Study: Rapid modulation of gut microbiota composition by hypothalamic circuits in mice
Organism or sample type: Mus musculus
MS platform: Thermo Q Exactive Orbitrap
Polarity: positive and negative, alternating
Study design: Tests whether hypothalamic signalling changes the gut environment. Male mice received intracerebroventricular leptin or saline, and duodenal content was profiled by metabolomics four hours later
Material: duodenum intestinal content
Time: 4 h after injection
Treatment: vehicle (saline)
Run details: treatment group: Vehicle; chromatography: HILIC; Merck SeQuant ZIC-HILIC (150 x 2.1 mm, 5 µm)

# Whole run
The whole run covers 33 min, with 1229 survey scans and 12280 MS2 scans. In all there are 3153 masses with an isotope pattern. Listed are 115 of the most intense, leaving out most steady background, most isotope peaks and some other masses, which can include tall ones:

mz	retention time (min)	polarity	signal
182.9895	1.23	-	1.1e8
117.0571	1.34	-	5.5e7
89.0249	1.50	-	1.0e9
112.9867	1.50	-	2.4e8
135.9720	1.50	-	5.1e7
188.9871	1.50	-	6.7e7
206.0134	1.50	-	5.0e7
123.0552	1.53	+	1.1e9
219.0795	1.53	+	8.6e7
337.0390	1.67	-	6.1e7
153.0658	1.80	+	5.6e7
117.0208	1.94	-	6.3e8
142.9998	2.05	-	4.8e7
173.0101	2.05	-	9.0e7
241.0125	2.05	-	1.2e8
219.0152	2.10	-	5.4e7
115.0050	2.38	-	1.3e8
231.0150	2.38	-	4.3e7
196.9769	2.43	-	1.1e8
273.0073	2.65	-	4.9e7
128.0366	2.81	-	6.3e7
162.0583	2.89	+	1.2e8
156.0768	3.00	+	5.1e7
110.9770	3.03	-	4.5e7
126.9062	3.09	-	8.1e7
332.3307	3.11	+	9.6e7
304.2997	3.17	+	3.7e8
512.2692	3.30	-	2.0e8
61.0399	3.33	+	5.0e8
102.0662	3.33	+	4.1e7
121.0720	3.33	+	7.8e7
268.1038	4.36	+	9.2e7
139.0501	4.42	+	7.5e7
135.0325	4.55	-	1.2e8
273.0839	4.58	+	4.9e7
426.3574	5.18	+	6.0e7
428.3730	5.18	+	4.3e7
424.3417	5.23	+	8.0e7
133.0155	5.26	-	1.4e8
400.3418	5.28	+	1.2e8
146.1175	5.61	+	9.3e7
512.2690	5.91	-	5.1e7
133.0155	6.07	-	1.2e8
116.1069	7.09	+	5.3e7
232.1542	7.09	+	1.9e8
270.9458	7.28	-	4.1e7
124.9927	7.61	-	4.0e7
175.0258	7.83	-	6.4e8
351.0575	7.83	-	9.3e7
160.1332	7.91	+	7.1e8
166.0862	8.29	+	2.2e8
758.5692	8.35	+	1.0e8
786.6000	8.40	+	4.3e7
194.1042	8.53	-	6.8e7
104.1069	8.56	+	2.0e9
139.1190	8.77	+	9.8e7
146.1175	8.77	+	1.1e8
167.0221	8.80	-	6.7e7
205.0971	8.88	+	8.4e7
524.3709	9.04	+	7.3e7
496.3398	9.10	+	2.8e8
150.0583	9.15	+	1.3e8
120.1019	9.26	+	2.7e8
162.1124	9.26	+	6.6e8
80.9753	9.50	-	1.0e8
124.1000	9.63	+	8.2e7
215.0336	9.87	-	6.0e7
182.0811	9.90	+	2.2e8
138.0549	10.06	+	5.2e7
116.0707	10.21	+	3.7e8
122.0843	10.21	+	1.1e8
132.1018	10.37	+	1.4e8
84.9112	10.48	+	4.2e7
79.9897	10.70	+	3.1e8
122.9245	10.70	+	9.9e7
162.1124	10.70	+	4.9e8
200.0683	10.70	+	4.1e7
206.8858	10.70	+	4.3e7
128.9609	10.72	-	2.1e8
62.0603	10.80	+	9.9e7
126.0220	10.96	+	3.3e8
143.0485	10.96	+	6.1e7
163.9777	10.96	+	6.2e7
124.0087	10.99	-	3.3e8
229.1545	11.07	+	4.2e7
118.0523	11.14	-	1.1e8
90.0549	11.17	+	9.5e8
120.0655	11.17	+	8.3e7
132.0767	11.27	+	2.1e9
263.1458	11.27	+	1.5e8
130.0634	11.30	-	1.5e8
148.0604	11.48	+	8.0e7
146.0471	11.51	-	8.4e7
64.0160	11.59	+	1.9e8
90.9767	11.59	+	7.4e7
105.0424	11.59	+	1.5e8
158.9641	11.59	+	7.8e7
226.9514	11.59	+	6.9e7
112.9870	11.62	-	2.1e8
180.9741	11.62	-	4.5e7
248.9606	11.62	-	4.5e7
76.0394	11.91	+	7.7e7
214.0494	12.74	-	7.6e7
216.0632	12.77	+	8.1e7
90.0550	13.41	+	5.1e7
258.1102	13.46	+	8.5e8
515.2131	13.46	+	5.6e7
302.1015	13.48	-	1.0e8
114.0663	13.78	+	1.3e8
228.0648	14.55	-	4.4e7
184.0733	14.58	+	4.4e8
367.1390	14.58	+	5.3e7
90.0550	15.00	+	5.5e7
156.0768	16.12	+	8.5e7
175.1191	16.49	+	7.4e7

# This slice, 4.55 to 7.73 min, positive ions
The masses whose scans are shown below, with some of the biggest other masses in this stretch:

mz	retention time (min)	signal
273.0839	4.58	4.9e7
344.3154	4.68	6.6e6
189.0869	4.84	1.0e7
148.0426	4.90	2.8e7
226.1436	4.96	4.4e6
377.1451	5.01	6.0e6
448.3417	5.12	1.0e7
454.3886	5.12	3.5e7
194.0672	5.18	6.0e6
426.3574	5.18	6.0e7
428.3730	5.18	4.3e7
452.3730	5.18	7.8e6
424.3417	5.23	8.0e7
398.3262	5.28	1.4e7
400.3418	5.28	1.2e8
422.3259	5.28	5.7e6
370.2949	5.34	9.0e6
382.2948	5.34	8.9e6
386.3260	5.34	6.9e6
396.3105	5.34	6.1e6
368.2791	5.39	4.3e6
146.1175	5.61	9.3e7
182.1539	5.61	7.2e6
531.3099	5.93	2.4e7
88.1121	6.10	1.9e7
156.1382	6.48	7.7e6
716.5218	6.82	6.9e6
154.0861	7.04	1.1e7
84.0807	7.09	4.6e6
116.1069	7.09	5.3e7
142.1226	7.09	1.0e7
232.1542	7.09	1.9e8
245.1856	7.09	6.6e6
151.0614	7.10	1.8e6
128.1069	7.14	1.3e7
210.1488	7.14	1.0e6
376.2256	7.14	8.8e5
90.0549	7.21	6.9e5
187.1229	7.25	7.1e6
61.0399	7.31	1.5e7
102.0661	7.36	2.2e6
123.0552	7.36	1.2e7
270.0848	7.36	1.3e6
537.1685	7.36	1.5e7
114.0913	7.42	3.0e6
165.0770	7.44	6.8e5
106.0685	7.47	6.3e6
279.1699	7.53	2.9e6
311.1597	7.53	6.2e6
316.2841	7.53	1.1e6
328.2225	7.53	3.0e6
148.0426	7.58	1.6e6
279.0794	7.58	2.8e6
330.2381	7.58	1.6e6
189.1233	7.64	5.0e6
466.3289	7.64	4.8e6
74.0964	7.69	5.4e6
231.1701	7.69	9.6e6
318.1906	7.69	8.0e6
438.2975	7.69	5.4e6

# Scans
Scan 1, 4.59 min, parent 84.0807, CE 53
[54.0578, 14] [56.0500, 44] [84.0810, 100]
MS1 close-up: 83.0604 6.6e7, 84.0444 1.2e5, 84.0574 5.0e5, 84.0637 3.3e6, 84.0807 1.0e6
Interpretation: Composition C5H10N+; not identified further. Possibly formed in the source. Estimated probability 0.99.
Annotated peaks:
56.0500 = C3H6N+ (C2H4 lost)
84.0810 = C5H10N+ (precursor)

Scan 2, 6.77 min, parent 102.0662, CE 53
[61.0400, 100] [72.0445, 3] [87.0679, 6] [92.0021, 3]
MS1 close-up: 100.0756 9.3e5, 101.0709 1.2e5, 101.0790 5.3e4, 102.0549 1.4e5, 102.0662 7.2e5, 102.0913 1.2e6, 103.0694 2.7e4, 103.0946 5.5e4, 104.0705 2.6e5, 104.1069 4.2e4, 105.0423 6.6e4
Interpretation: Composition C3H8N3O+; not identified further. Estimated probability 1.00.

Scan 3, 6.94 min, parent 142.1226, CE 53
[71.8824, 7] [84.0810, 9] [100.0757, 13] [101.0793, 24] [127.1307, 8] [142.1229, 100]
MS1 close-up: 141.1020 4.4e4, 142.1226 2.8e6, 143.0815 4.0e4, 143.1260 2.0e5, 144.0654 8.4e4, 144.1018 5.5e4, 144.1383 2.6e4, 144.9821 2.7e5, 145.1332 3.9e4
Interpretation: Ion C8H16NO+, likely [M+H]+ of C8H15NO; structure open.

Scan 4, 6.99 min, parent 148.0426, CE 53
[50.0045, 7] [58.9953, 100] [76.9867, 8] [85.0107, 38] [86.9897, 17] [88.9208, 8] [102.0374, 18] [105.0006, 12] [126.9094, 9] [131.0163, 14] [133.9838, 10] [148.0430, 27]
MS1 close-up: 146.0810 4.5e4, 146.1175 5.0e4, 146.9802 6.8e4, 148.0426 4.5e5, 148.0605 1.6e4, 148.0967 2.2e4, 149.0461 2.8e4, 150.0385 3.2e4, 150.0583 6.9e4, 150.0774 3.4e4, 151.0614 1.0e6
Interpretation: Composition C5H10NO2S+; not identified further. Estimated probability 1.00. Class: Carboxylic acids and derivatives.
Annotated peaks:
58.9953 = C2H3S+ (C3H7NO2 lost)
85.0107 = C4H5S+ (CH5NO2 lost)
86.9897 = C3H3OS+ (C2H7NO lost)
102.0374 = C4H8NS+ (CH2O2 lost)
105.0006 = C3H5O2S+ (C2H5N lost)
131.0163 = C5H7O2S+ (NH3 lost)
148.0430 = C5H10NO2S+ (precursor)

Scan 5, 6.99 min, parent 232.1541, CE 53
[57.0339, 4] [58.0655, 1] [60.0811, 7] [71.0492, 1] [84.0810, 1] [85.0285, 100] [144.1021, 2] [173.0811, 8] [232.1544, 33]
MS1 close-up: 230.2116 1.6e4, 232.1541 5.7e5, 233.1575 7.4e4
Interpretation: CAR 4:0, C11H22NO4, [M]+ (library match). Belongs to acylcarnitine.
Annotated peaks:
57.0339 = C3H5O+
58.0655 = C3H8N+
60.0811 = C3H10N+
71.0492 = C4H7O+
84.0810 = C5H10N+
85.0285 = C4H5O2+
144.1021 = C7H14NO2+ (C4H8O2 lost)
173.0811 = C8H13O4+ (C3H9N lost)
232.1544 = C11H22NO4+ (precursor)

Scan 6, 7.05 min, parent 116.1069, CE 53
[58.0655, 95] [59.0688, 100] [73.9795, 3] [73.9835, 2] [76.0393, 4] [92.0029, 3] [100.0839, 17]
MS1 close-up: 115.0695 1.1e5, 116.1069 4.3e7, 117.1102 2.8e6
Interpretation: Composition C6H14NO+; not identified further. Much of the strong signal is not assigned to this ion.

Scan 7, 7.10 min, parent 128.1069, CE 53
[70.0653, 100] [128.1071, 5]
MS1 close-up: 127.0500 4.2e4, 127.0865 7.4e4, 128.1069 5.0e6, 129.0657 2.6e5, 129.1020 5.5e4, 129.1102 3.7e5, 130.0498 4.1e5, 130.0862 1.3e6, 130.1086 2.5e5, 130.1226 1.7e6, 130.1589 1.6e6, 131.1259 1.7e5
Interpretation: Ion C7H14NO+, likely [M+H]+ of C7H13NO; structure open. This scan alone may not settle the call. Estimated probability 0.73.
Annotated peaks:
70.0653 = C4H8N+ (C3H6O lost)
128.1071 = C7H14NO+ (precursor)

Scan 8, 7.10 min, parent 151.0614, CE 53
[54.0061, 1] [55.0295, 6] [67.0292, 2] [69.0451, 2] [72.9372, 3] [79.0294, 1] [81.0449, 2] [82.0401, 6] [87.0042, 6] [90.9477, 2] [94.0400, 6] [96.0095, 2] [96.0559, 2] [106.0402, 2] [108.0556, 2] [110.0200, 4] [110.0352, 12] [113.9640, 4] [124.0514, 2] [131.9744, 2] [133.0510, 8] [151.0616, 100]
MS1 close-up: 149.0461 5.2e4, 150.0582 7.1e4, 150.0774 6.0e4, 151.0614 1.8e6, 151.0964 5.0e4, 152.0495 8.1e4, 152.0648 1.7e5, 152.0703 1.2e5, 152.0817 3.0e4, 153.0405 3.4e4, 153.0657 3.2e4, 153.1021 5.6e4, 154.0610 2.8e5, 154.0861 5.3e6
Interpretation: Composition C6H7N4O+; not identified further. Estimated probability 1.00. Class: Imidazopyrimidines.
Annotated peaks:
55.0295 = C2H3N2+ (C4H4N2O lost)
67.0292 = C3H3N2+ (C3H4N2O lost)
69.0451 = C3H5N2+ (C3H2N2O lost)
79.0294 = C4H3N2+ (C2H4N2O lost)
81.0449 = C4H5N2+ (C2H2N2O lost)
82.0401 = C3H4N3+ (C3H3NO lost)
94.0400 = C4H4N3+ (C2H3NO lost)
96.0559 = C4H6N3+ (C2HNO lost)
106.0402 = C5H4N3+ (CH3NO lost)
108.0556 = C5H6N3+ (HNCO lost)
110.0352 = C4H4N3O+ (C2H3N lost)
124.0514 = C5H6N3O+ (HCN lost)
133.0510 = C6H5N4+ (H2O lost)
151.0616 = C6H7N4O+ (precursor)

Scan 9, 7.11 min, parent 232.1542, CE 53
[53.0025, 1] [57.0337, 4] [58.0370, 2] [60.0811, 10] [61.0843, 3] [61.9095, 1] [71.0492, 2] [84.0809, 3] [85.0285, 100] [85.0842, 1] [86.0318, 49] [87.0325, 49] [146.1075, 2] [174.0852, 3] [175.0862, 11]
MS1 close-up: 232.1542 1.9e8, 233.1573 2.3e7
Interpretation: Composition C11H22NO4+; not identified further. Estimated probability 1.00. Class: Fatty Acyls.
Annotated peaks:
57.0337 = C3H5O+
60.0811 = C3H10N+
85.0285 = C4H5O2+

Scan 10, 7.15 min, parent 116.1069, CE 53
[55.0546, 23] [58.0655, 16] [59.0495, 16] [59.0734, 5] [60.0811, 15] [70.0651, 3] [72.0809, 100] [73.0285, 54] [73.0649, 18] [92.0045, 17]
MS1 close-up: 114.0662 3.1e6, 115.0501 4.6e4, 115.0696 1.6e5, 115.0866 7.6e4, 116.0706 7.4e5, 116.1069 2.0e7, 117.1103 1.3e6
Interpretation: Composition C6H14NO+; not identified further. Estimated probability 0.98.
Annotated peaks:
55.0546 = C4H7+ (C2H7NO lost)
58.0655 = C3H8N+ (C3H6O lost)
59.0495 = C3H7O+ (C3H7N lost)
60.0811 = C3H10N+ (C3H4O lost)
72.0809 = C4H10N+ (C2H4O lost)
73.0649 = C4H9O+ (C2H5N lost)

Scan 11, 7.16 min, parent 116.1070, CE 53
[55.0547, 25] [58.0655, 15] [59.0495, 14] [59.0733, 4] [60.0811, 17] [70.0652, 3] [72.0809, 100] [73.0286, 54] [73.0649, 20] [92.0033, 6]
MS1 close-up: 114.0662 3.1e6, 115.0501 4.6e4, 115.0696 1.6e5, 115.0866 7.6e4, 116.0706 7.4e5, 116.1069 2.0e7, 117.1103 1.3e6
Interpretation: Composition C6H14NO+; not identified further. Estimated probability 0.98.
Annotated peaks:
55.0547 = C4H7+ (C2H7NO lost)
58.0655 = C3H8N+ (C3H6O lost)
59.0495 = C3H7O+ (C3H7N lost)
60.0811 = C3H10N+ (C3H4O lost)
72.0809 = C4H10N+ (C2H4O lost)
73.0649 = C4H9O+ (C2H5N lost)

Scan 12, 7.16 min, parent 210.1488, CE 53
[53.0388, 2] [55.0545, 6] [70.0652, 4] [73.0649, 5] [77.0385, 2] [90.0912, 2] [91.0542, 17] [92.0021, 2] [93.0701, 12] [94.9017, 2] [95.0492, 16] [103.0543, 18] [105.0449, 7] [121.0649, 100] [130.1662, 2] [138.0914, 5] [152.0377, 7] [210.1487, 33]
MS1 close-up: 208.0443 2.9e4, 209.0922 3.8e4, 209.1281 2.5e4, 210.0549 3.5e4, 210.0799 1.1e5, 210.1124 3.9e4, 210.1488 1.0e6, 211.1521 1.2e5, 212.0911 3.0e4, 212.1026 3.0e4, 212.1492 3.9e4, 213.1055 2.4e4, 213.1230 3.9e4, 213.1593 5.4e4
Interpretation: Composition C12H20NO2+; not identified further. Estimated probability 1.00.
Annotated peaks:
55.0545 = C4H7+
73.0649 = C4H9O+
91.0542 = C7H7+
93.0701 = C7H9+
95.0492 = C6H7O+
103.0543 = C8H7+
121.0649 = C8H9O+ (C4H11NO lost)
138.0914 = C8H12NO+ (C4H8O lost)
210.1487 = C12H20NO2+ (precursor)

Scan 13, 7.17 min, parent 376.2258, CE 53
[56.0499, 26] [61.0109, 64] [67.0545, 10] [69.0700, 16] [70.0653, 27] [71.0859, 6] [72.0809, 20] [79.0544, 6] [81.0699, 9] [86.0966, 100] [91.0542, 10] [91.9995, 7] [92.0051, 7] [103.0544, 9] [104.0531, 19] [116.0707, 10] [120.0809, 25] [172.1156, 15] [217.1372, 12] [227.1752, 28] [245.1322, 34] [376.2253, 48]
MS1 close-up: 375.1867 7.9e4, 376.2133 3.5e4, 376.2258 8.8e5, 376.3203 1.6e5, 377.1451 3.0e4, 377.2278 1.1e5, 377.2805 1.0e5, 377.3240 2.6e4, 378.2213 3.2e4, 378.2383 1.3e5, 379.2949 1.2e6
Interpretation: Ion C17H34N3O4S+, likely [M+H]+ of C17H33N3O4S; structure open. Estimated probability 0.76.
Annotated peaks:
56.0499 = C3H6N+
61.0109 = C2H5S+
67.0545 = C5H7+
69.0700 = C5H9+
70.0653 = C4H8N+
71.0859 = C5H11+
72.0809 = C4H10N+
79.0544 = C6H7+
81.0699 = C6H9+
86.0966 = C5H12N+
91.0542 = C7H7+
103.0544 = C8H7+
104.0531 = C4H10NS+
116.0707 = C5H10NO2+
120.0809 = C8H10N+
172.1156 = C9H18NS+
217.1372 = C10H21N2OS+
227.1752 = C12H23N2O2+
245.1322 = C11H21N2O2S+
376.2253 = C17H34N3O4S+ (precursor)

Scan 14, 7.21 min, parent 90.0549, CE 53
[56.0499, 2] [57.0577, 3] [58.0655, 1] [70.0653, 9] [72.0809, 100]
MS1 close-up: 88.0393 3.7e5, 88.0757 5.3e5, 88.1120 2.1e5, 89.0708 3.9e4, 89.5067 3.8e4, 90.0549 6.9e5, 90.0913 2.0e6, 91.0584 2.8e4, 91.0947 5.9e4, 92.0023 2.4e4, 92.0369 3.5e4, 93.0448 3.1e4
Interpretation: Composition C3H8NO2+; not identified further. Much of the strong signal is not assigned to this ion. The spectrum may be mixed.

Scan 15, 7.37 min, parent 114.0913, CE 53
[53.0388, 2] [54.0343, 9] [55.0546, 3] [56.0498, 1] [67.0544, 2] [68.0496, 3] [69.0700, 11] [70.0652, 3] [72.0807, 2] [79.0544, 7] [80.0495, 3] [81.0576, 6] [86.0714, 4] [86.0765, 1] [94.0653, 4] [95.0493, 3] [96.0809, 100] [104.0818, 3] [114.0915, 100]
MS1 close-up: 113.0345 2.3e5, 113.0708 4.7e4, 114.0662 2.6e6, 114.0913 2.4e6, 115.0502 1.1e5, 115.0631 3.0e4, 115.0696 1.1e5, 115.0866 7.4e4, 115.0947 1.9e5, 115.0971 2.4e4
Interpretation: [M+H]+ of C6H11NO; a weak lead is Caprolactam, OC1=NCCCCC1 or something close to it. Estimated probability 0.52. The spectrum may be mixed.
Ranked candidates for C6H11NO [M+H]+:
Caprolactam, OC1=NCCCCC1, p=50%
2-iminocyclohexan-1-ol, N=C1CCCCC1O, p=11%
Cyclohexanone oxime, ON=C1CCCCC1, p=8%
3-iminocyclohexan-1-ol, N=C1CCCC(O)C1, p=4%
not listed, p=27%
Annotated peaks:
54.0343 = C3H4N+ (C3H8O lost)
69.0700 = C5H9+ (CH3NO lost)
79.0544 = C6H7+ (H2O + NH3 lost)
96.0809 = C6H10N+ (H2O lost)
114.0915 = C6H12NO+ (precursor)

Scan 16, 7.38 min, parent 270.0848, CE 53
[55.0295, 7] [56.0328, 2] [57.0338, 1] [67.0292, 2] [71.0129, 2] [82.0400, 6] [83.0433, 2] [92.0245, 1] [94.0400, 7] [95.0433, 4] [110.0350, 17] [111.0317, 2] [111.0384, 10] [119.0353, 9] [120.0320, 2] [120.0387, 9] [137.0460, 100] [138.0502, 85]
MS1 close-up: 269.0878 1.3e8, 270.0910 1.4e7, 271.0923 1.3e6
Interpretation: Tentative composition C12H13N3NaO3+. Another ion of the same compound would help confirm this. The spectrum may be mixed.

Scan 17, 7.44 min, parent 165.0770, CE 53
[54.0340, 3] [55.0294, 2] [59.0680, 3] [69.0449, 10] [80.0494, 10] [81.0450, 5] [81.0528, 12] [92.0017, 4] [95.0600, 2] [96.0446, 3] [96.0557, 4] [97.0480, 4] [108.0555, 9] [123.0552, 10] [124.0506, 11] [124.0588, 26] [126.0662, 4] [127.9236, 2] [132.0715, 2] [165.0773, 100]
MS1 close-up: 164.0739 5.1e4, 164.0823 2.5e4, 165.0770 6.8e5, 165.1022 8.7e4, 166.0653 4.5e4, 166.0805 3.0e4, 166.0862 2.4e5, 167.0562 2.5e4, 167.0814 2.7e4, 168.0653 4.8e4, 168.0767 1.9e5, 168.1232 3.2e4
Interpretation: Composition C7H9N4O+; not identified further. Estimated probability 1.00.
Annotated peaks:
54.0340 = C3H4N+
55.0294 = C2H3N2+
69.0449 = C3H5N2+ (C4H4N2O lost)
80.0494 = C5H6N+ (C2H3N3O lost)
81.0450 = C4H5N2+ (C3H4N2O lost)
95.0600 = C5H7N2+ (C2H2N2O lost)
96.0446 = C5H6NO+ (C2H3N3 lost)
96.0557 = C4H6N3+ (C3H3NO lost)
108.0555 = C5H6N3+ (C2H3NO lost)
123.0552 = C6H7N2O+ (CH2N2 lost)
124.0506 = C5H6N3O+ (C2H3N lost)
165.0773 = C7H9N4O+ (precursor)

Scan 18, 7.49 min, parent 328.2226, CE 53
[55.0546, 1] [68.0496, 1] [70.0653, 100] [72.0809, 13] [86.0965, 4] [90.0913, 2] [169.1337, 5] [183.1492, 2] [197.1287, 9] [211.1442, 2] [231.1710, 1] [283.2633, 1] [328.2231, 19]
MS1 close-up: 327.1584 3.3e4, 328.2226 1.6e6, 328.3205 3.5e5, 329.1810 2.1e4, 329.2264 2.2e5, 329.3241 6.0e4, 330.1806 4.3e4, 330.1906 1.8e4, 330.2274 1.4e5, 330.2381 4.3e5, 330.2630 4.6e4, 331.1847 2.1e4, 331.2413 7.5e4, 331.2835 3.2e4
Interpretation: Ion C16H30N3O4+, likely [M+H]+ of C16H29N3O4; structure open. This scan alone may not settle the call. Estimated probability 0.82.
Annotated peaks:
70.0653 = C4H8N+
72.0809 = C4H10N+
169.1337 = C9H17N2O+
197.1287 = C10H17N2O2+
328.2231 = C16H30N3O4+ (precursor)

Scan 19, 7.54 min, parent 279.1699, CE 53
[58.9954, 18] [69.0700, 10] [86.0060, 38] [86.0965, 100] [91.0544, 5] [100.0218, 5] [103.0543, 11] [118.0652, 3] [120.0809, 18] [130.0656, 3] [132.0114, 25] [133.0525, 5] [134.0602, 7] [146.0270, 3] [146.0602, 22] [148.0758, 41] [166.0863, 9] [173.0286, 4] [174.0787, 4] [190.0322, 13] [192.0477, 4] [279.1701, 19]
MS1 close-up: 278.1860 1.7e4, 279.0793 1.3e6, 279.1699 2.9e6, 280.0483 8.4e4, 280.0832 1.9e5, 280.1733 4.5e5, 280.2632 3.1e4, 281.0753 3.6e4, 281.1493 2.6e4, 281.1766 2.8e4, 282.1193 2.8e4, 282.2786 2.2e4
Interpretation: [M+H]+ of C15H22N2O3; a weak lead is H-Leu-Phe-OH, CC(C)CC(N)C(=O)NC(Cc1ccccc1)C(=O)O or something close to it. This scan alone may not settle the call. Estimated probability 0.69.
Ranked candidates for C15H22N2O3 [M+H]+:
H-Leu-Phe-OH, CC(C)CC(N)C(=O)NC(Cc1ccccc1)C(=O)O, p=47%
H-Ile-Phe, CCC(C)C(N)C(=O)NC(Cc1ccccc1)C(=O)O, p=6%
not listed, p=47%
Annotated peaks:
69.0700 = C5H9+
86.0965 = C5H12N+
91.0544 = C7H7+
103.0543 = C8H7+
120.0809 = C8H10N+
134.0602 = C8H8NO+
146.0602 = C9H8NO+
148.0758 = C9H10NO+
166.0863 = C9H12NO2+
279.1701 = C15H23N2O3+ (precursor)

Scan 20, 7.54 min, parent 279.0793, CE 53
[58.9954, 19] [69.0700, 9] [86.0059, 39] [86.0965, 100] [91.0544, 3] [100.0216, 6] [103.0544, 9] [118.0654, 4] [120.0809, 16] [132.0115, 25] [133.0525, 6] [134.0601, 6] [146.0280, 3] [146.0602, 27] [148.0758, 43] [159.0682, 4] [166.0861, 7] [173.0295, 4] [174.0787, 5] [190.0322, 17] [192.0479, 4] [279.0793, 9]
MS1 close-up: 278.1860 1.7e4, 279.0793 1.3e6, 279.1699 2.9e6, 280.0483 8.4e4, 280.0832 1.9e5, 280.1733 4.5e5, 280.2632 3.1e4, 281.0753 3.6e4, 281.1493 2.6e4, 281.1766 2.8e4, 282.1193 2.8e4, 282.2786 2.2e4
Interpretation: Composition C13H15N2O3S+; not identified further. Estimated probability 0.92. Class: Carboxylic acids and derivatives. The spectrum may be mixed.
Annotated peaks:
58.9954 = C2H3S+
69.0700 = C5H9+
86.0059 = C3H4NS+
100.0216 = C4H6NS+
103.0544 = C8H7+
118.0654 = C8H8N+
120.0809 = C8H10N+
132.0115 = C4H6NO2S+
134.0601 = C8H8NO+
146.0602 = C9H8NO+
148.0758 = C9H10NO+
166.0861 = C9H12NO2+
190.0322 = C10H8NOS+ (C3H7NO2 lost)
192.0479 = C10H10NOS+ (C3H5NO2 lost)
279.0793 = C13H15N2O3S+ (precursor)

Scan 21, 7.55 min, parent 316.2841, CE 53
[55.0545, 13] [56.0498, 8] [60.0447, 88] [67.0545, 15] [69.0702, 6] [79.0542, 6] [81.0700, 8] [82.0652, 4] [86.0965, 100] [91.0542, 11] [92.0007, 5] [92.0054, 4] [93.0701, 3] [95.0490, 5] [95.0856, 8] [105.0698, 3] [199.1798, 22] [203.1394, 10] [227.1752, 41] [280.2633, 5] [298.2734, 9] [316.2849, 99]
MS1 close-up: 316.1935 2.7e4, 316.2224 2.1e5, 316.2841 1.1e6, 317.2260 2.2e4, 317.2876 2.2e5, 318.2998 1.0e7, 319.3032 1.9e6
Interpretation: By mass alone: 95.0856 C7H11+, 95.0490 C6H7O+, 91.0542 C7H7+, 86.0965 C5H12N+, 81.0700 C6H9+, 79.0542 C6H7+, 69.0702 C5H9+, 67.0545 C5H7+, 60.0447 C2H6NO+, 56.0498 C3H6N+, 55.0545 C4H7+. No formula scored well. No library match.

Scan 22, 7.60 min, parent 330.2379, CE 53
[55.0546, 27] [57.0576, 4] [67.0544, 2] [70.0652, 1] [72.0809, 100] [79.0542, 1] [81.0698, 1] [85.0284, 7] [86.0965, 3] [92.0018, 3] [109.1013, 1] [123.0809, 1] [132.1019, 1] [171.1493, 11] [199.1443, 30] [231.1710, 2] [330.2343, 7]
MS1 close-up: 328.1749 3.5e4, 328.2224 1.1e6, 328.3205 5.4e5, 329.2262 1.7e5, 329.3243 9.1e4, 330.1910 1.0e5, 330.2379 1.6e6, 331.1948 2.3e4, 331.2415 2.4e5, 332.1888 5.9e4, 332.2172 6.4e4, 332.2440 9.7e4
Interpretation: [M+H]+ of C16H31N3O4; a weak lead is Val-Val-Ile, CCC(C)C(NC(=O)C(NC(=O)C(N)C(C)C)C(C)C)C(=O)O or something close to it. Estimated probability 0.52.
Ranked candidates for C16H31N3O4 [M+H]+:
Val-Val-Ile, CCC(C)C(NC(=O)C(NC(=O)C(N)C(C)C)C(C)C)C(=O)O, p=21%
Val-Ile-Val, CCC(C)C(NC(=O)C(N)C(C)C)C(=O)NC(C(=O)O)C(C)C, p=13%
not listed, p=66%
Annotated peaks:
55.0546 = C4H7+
72.0809 = C4H10N+
85.0284 = C4H5O2+
171.1493 = C9H19N2O+
199.1443 = C10H19N2O2+

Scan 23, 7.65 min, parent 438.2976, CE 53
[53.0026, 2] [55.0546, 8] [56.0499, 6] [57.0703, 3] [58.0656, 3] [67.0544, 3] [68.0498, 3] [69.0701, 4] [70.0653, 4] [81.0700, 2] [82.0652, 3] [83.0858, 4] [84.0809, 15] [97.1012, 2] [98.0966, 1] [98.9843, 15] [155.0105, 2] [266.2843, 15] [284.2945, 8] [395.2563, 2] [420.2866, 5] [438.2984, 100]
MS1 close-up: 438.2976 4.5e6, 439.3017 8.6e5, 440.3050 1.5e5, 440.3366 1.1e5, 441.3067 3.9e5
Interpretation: A weak lead: LPE O-16:1, C21H44NO6P, [M+H]+. Estimated probability 0.80.
Annotated peaks:
53.0026 = C3HO+
55.0546 = C4H7+
56.0499 = C3H6N+
57.0703 = C4H9+
58.0656 = C3H8N+
67.0544 = C5H7+
68.0498 = C4H6N+
69.0701 = C5H9+
70.0653 = C4H8N+
81.0700 = C6H9+
82.0652 = C5H8N+
83.0858 = C6H11+
84.0809 = C5H10N+
97.1012 = C7H13+
98.0966 = C6H12N+
98.9843 = H4O4P+
155.0105 = C3H8O5P+
266.2843 = C18H36N+
284.2945 = C18H38NO+
395.2563 = C19H40O6P+ (C2H5N lost)
420.2866 = C21H43NO5P+ (H2O lost)
438.2984 = C21H45NO6P+ (precursor)

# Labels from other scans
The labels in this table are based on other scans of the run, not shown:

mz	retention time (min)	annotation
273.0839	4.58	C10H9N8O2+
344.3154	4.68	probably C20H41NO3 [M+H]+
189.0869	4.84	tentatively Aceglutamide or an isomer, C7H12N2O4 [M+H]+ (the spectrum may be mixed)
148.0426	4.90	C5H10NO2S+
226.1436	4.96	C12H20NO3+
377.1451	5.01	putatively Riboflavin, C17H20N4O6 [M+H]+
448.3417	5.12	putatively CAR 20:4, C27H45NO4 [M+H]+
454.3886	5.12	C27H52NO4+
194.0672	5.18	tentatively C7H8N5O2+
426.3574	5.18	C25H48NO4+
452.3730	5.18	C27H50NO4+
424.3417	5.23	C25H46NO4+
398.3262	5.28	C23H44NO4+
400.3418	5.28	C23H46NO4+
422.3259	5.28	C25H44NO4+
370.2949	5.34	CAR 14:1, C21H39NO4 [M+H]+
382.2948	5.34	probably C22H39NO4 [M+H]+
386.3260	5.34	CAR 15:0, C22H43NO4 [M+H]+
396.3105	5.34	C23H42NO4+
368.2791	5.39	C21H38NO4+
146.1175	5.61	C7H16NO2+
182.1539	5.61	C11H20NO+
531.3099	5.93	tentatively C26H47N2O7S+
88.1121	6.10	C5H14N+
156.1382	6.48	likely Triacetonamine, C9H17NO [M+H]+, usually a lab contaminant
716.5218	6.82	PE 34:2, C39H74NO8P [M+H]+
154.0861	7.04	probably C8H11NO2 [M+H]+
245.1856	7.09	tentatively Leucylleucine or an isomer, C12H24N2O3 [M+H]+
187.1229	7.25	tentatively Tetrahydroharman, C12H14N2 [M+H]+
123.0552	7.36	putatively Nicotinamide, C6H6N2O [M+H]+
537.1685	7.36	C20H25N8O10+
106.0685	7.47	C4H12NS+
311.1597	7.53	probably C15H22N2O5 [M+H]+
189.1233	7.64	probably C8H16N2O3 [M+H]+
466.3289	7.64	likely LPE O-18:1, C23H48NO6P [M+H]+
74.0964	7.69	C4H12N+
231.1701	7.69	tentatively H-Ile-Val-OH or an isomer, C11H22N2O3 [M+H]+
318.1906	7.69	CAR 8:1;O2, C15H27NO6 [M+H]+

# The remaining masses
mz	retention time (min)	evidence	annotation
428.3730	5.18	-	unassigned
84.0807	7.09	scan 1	C5H10N+
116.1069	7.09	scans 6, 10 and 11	probably C6H14NO+ (the spectrum may be mixed)
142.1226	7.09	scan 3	probably C8H15NO [M+H]+
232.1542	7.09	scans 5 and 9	putatively CAR 4:0, C11H22NO4 [M]+
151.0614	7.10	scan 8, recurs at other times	C6H7N4O+ (perhaps background, or a peak's tail)
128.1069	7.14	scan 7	probably C7H13NO [M+H]+
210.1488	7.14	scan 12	C12H20NO2+
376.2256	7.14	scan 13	probably C17H33N3O4S [M+H]+
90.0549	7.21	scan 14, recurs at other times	probably C3H8NO2+ (the spectrum may be mixed) (perhaps background, or a peak's tail)
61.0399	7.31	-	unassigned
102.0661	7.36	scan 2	C3H8N3O+
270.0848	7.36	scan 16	tentatively C12H13N3NaO3+ (the spectrum may be mixed)
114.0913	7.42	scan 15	tentatively Caprolactam or an isomer, C6H11NO [M+H]+ (the spectrum may be mixed), usually a lab contaminant
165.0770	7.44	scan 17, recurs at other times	C7H9N4O+ (perhaps background, or a peak's tail)
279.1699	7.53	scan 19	tentatively H-Leu-Phe-OH or an isomer, C15H22N2O3 [M+H]+
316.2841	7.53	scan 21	unassigned
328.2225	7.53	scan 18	probably C16H29N3O4 [M+H]+
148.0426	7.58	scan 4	C5H10NO2S+
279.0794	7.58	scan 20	C13H15N2O3S+ (the spectrum may be mixed)
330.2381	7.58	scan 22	tentatively Val-Val-Ile or an isomer, C16H31N3O4 [M+H]+
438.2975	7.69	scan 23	tentatively LPE O-16:1, C21H44NO6P [M+H]+